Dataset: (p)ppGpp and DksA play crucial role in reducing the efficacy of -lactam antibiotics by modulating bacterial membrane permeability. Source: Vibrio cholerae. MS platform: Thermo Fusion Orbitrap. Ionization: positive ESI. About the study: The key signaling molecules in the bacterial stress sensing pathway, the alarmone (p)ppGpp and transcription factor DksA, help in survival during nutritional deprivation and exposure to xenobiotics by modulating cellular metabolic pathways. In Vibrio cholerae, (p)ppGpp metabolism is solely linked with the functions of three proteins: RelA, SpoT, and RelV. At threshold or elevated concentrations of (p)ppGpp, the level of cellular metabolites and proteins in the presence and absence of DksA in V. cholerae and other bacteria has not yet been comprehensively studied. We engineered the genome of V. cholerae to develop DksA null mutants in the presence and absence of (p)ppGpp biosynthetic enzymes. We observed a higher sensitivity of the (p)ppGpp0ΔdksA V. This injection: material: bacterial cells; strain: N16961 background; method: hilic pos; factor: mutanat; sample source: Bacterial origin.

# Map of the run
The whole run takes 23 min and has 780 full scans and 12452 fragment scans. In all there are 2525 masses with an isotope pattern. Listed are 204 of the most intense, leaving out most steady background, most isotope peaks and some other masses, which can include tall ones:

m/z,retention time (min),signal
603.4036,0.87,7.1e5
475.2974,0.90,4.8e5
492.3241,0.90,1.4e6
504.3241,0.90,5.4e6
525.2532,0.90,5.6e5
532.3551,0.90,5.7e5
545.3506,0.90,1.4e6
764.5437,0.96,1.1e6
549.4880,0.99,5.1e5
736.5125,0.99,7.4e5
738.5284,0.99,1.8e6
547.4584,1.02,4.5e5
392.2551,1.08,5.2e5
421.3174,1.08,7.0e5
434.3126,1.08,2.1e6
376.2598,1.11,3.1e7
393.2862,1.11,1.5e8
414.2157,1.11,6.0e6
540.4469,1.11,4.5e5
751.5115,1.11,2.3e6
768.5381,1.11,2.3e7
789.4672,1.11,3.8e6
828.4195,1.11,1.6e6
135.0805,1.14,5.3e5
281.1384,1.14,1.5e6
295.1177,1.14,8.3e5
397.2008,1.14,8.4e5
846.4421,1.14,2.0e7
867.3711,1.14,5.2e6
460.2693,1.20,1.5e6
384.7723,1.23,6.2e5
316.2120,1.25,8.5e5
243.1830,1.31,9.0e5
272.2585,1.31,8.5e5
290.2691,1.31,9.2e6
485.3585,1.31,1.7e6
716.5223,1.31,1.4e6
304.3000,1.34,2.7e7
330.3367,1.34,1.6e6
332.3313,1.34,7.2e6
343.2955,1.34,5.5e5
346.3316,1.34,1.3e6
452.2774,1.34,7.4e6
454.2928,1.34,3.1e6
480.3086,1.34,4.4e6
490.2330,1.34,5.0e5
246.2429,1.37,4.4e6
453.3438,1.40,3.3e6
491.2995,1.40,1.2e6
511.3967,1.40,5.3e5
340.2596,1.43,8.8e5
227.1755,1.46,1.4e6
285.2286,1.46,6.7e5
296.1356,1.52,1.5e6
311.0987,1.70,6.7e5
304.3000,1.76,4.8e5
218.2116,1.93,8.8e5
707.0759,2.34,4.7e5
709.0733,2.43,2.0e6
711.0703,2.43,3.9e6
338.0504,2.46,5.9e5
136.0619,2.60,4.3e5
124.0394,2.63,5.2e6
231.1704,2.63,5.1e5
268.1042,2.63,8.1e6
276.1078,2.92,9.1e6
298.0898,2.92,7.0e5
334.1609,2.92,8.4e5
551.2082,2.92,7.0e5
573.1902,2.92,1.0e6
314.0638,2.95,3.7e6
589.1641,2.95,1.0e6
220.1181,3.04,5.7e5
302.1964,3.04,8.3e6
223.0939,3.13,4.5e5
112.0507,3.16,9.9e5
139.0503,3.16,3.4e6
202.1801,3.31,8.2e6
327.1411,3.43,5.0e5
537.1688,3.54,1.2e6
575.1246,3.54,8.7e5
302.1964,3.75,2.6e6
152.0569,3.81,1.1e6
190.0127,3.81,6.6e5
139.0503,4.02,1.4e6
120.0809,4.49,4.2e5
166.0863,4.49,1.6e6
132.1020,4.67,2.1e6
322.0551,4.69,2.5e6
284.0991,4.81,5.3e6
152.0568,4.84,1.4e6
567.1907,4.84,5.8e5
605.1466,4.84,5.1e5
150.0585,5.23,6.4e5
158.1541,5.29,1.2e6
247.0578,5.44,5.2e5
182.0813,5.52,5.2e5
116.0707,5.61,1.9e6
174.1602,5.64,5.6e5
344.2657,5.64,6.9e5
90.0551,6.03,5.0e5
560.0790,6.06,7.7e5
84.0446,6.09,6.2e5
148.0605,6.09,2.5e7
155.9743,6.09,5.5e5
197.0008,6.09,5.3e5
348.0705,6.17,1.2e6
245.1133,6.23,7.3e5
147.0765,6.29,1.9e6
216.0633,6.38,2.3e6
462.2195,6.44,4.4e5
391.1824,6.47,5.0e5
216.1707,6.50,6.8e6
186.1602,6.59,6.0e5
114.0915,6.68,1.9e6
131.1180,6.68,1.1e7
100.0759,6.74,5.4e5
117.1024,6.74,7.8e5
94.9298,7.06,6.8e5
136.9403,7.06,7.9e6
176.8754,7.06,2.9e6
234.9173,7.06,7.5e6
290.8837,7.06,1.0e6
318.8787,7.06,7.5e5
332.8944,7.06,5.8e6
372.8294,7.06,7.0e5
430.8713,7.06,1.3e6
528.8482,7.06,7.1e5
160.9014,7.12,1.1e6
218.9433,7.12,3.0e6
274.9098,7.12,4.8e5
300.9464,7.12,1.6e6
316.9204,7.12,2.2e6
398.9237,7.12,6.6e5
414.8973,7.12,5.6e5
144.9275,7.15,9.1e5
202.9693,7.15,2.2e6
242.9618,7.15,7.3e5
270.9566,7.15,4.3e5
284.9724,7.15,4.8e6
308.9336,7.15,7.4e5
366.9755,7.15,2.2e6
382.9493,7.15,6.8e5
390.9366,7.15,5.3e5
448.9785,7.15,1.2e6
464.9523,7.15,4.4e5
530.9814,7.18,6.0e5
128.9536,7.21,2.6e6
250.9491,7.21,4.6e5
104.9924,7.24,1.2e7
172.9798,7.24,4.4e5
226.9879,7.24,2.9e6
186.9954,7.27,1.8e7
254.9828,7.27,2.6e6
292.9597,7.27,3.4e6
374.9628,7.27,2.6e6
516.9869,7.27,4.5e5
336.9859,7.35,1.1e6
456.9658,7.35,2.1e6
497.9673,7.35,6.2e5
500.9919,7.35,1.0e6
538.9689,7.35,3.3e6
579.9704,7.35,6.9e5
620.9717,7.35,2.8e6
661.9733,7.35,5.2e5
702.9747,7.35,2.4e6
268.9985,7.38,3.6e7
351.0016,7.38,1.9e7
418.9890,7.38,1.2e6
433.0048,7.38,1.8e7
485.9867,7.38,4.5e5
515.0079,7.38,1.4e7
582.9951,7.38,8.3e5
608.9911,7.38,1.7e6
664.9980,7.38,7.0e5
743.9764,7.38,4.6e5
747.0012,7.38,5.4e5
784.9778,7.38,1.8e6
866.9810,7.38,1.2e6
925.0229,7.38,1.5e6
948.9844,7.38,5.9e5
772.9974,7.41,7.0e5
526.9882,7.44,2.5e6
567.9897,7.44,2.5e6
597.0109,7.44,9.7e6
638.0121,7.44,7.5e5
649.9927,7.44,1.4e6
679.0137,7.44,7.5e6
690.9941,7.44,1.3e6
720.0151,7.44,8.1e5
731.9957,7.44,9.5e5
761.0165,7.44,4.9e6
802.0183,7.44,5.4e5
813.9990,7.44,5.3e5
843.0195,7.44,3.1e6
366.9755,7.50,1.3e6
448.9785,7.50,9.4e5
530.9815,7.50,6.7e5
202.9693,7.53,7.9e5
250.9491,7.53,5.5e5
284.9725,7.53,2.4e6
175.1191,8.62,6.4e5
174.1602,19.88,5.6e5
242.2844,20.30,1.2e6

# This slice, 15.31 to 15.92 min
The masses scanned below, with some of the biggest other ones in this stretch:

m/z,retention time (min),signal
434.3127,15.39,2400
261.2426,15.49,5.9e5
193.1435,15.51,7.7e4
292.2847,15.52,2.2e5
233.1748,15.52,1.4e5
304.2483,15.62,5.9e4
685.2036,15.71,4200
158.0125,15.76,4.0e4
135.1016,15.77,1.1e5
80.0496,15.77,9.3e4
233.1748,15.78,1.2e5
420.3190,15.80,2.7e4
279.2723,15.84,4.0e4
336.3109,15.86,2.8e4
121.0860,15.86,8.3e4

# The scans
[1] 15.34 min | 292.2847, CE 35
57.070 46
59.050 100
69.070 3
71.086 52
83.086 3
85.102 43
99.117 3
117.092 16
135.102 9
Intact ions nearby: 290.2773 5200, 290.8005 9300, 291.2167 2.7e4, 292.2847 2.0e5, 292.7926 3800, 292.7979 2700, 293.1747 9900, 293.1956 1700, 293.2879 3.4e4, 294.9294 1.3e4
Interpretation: Likely formula C16H34O3 ([M+NH4]+, ion C16H38NO3+).
Assigned peaks: m/z 135.102 C6H15O3+ loss of C10H23N | m/z 117.092 C6H13O2+ | m/z 85.102 C6H13+ | m/z 71.086 C5H11+ | m/z 59.050 C3H7O+ | m/z 57.070 C4H9+

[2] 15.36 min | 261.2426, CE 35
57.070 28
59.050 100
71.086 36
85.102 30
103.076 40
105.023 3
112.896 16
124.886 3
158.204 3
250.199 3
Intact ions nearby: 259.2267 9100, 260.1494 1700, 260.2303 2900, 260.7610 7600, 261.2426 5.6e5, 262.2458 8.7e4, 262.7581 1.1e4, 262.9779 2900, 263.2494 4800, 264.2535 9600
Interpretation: Likely formula C15H32O3 ([M+H]+, ion C15H33O3+). Class: Organooxygen compounds.
Possible structures for C15H32O3 [M+H]+ (probability): 0.45 1-[2-(2-methoxyethoxy)ethoxy]decane, CCCCCCCCCCOCCOCCOC | 0.55 none of these
Assigned peaks: m/z 103.076 C5H11O2+ loss of C10H22O | m/z 85.102 C6H13+ loss of C9H20O3 | m/z 71.086 C5H11+ loss of C10H22O3 | m/z 59.050 C3H7O+ | m/z 57.070 C4H9+

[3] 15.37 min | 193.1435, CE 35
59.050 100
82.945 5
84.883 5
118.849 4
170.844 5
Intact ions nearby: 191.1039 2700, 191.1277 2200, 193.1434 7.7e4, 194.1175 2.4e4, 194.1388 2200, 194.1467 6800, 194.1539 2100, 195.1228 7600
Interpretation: Ion formula C9H21O4+; adduct and structure open.
Assigned peaks: m/z 59.050 C3H7O+ loss of C6H14O3

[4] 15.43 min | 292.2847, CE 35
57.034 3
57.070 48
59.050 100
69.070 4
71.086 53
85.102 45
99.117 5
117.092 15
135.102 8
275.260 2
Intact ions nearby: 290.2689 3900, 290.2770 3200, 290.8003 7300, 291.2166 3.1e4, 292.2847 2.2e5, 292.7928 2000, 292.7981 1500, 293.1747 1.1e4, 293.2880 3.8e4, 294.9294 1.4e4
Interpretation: Likely formula C16H34O3 ([M+NH4]+, ion C16H38NO3+).
Assigned peaks: m/z 135.102 C6H15O3+ loss of C10H23N | m/z 117.092 C6H13O2+ | m/z 99.117 C7H15+ | m/z 85.102 C6H13+ | m/z 71.086 C5H11+ | m/z 69.070 C5H9+ | m/z 59.050 C3H7O+ | m/z 57.070 C4H9+

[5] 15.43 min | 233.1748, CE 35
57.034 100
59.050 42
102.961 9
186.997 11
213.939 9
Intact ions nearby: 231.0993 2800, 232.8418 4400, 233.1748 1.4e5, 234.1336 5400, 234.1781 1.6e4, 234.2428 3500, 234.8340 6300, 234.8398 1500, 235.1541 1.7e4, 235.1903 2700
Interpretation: Ion formula C12H25O4+; adduct and structure open.
Possible structures (probability): 0.12 3-[3-(3-prop-2-enoxypropoxy)propoxy]propan-1-ol, C=CCOCCCOCCCOCCCO as [M+H]+ | 0.06 Tetrapropylene glycol, CC(O)COC(C)COC(C)COC(C)CO as [M+H-H2O]+ | 0.82 none of these
Assigned peaks: m/z 59.050 C3H7O+ loss of C9H18O3 | m/z 57.034 C3H5O+ loss of C9H20O3

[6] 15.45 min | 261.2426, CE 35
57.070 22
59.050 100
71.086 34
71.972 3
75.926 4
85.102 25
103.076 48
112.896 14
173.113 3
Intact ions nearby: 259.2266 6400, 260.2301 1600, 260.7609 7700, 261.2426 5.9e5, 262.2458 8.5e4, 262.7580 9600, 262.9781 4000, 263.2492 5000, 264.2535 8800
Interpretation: Likely formula C15H32O3 ([M+H]+, ion C15H33O3+).
Possible structures for C15H32O3 [M+H]+ (probability): 0.45 1-[2-(2-methoxyethoxy)ethoxy]decane, CCCCCCCCCCOCCOCCOC | 0.55 none of these
Assigned peaks: m/z 103.076 C5H11O2+ loss of C10H22O | m/z 85.102 C6H13+ loss of C9H20O3 | m/z 71.086 C5H11+ loss of C10H22O3 | m/z 59.050 C3H7O+ | m/z 57.070 C4H9+

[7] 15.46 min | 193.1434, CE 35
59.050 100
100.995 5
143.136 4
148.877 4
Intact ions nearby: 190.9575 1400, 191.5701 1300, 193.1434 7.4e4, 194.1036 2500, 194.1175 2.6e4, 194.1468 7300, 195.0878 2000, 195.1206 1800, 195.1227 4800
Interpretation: Ion formula C9H21O4+; adduct and structure open.
Assigned peaks: m/z 59.050 C3H7O+ loss of C6H14O3

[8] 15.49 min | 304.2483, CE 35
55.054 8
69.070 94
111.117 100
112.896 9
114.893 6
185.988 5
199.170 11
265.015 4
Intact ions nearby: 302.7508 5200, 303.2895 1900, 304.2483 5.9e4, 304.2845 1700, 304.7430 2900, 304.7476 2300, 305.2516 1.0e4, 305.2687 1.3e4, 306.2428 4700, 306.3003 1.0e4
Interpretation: C16H30O4, seen as [M+NH4]+; assigned to 2,2,4-Trimethyl-1,3-pentadienol diisobutyrate, CC(C)C(=O)OCC(C)(C)C(OC(=O)C(C)C)C(C)C.
Possible structures for C16H30O4 [M+NH4]+ (probability): 0.91 2,2,4-Trimethyl-1,3-pentadienol diisobutyrate, CC(C)C(=O)OCC(C)(C)C(OC(=O)C(C)C)C(C)C | 0.09 none of these
Assigned peaks: m/z 199.170 C12H23O2+ loss of C4H11NO2 | m/z 111.117 C8H15+ loss of C8H19NO4 | m/z 69.070 C5H9+ | m/z 55.054 C4H7+

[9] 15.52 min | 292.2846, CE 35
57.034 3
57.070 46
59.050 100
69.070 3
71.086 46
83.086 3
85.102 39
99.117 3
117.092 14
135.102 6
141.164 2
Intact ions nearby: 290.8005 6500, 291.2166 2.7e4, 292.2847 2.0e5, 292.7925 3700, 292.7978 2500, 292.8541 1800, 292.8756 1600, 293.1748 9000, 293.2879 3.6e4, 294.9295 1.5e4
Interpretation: Likely formula C16H34O3 ([M+NH4]+, ion C16H38NO3+).
Assigned peaks: m/z 135.102 C6H15O3+ loss of C10H23N | m/z 117.092 C6H13O2+ | m/z 85.102 C6H13+ | m/z 71.086 C5H11+ | m/z 59.050 C3H7O+ | m/z 57.070 C4H9+

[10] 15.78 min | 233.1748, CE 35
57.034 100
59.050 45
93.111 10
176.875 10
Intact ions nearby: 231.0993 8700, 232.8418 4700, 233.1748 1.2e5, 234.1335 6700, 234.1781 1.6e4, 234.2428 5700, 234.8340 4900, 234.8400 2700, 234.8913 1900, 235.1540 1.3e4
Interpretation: Tentative composition C12H25O4+.
Possible structures (probability): 0.04 CC(O)COC(C)COCC(C)OCC(C)O as [M+H-H2O]+ | 0.04 Tetrapropylene glycol, CC(O)COC(C)COC(C)COC(C)CO as [M+H-H2O]+ | 0.03 CC=COCC(C)OCC(C)OCC(C)O as [M+H]+ | 0.89 none of these
Assigned peaks: m/z 59.050 C3H7O+ loss of C9H18O3 | m/z 57.034 C3H5O+ loss of C9H20O3

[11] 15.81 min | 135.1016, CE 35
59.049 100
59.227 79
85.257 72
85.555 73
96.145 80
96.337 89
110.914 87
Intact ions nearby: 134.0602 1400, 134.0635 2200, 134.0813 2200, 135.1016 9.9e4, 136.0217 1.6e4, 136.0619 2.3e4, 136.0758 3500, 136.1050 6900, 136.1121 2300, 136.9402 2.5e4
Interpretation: Ion formula C6H15O3+; adduct and structure open. A better scan would help confirm this. Much of the strong signal is not assigned to this ion.

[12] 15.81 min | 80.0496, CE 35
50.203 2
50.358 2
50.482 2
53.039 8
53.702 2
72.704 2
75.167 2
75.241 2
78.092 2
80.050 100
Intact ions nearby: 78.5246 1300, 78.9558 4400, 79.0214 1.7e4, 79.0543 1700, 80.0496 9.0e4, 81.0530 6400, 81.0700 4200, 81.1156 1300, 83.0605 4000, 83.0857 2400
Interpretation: Ion formula C5H6N+; adduct and structure open. A better scan would help confirm this.

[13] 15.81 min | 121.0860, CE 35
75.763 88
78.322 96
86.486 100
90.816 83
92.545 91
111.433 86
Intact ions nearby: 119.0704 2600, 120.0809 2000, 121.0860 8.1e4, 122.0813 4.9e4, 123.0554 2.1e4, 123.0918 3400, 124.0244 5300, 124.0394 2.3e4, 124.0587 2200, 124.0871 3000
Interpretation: Ion formula C5H13O3+; adduct and structure open. A better scan would help confirm this. Much of the strong signal is not assigned to this ion.

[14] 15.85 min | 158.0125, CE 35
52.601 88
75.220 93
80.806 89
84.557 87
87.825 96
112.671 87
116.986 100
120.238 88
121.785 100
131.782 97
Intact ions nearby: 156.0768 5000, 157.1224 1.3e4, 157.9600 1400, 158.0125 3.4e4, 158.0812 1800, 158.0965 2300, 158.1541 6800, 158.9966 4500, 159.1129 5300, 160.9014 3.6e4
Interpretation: Likely calcium adduct ion: CaC4H8NO3+. A better scan would help confirm this.

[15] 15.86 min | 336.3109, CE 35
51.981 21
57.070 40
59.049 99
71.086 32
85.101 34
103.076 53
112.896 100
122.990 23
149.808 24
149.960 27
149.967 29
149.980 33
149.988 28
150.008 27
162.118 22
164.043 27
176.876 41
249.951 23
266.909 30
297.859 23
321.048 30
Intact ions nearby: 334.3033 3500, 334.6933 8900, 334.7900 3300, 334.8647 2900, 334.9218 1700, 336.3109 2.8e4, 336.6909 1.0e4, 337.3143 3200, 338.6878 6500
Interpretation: Tentative composition C18H42NO4+. Much of the strong signal is not assigned to this ion.

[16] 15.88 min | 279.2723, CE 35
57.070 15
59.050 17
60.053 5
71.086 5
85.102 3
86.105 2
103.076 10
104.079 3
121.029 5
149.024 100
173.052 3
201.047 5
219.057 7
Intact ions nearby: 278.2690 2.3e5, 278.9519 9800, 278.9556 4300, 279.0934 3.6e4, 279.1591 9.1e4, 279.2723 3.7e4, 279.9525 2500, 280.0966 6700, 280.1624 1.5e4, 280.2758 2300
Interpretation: Ion formula C15H36NO3+; adduct and structure open. What was isolated is the M+1 isotope of that ion. The spectrum may be mixed.

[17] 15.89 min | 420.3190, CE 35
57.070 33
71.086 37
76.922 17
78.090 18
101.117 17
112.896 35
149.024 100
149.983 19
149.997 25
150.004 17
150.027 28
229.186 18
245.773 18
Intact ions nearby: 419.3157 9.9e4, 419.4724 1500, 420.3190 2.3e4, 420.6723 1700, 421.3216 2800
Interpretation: Ion formula C26H43O4+; adduct and structure open. What was isolated is the M+1 isotope of that ion.

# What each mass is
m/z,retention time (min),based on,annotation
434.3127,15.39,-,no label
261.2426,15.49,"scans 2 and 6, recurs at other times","probably C15H32O3 [M+H]+ (perhaps background, or a peak's tail)"
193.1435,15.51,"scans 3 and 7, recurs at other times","C9H21O4+ (perhaps background, or a peak's tail)"
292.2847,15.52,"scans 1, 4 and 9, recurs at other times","probably C16H34O3 [M+NH4]+ (perhaps background, or a peak's tail)"
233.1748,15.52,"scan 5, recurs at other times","C12H25O4+ (perhaps background, or a peak's tail)"
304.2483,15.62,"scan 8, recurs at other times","2,2,4-Trimethyl-1,3-pentadienol diisobutyrate, C16H30O4 [M+NH4]+, usually a lab contaminant (perhaps background, or a peak's tail)"
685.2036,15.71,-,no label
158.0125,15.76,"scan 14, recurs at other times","probably a calcium adduct ion (perhaps background, or a peak's tail)"
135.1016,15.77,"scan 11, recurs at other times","probably C6H15O3+ (the spectrum may be mixed) (perhaps background, or a peak's tail)"
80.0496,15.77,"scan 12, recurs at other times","probably C5H6N+ (perhaps background, or a peak's tail)"
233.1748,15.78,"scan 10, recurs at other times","tentatively C12H25O4+ (perhaps background, or a peak's tail)"
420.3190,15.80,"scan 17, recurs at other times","perhaps an isotope peak of C26H43O4+ (perhaps background, or a peak's tail)"
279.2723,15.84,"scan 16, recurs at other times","perhaps an isotope peak of C15H36NO3+ (perhaps background, or a peak's tail)"
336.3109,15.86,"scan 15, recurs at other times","tentatively C18H42NO4+ (the spectrum may be mixed) (perhaps background, or a peak's tail)"
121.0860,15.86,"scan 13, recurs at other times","probably C5H13O3+ (the spectrum may be mixed) (perhaps background, or a peak's tail)"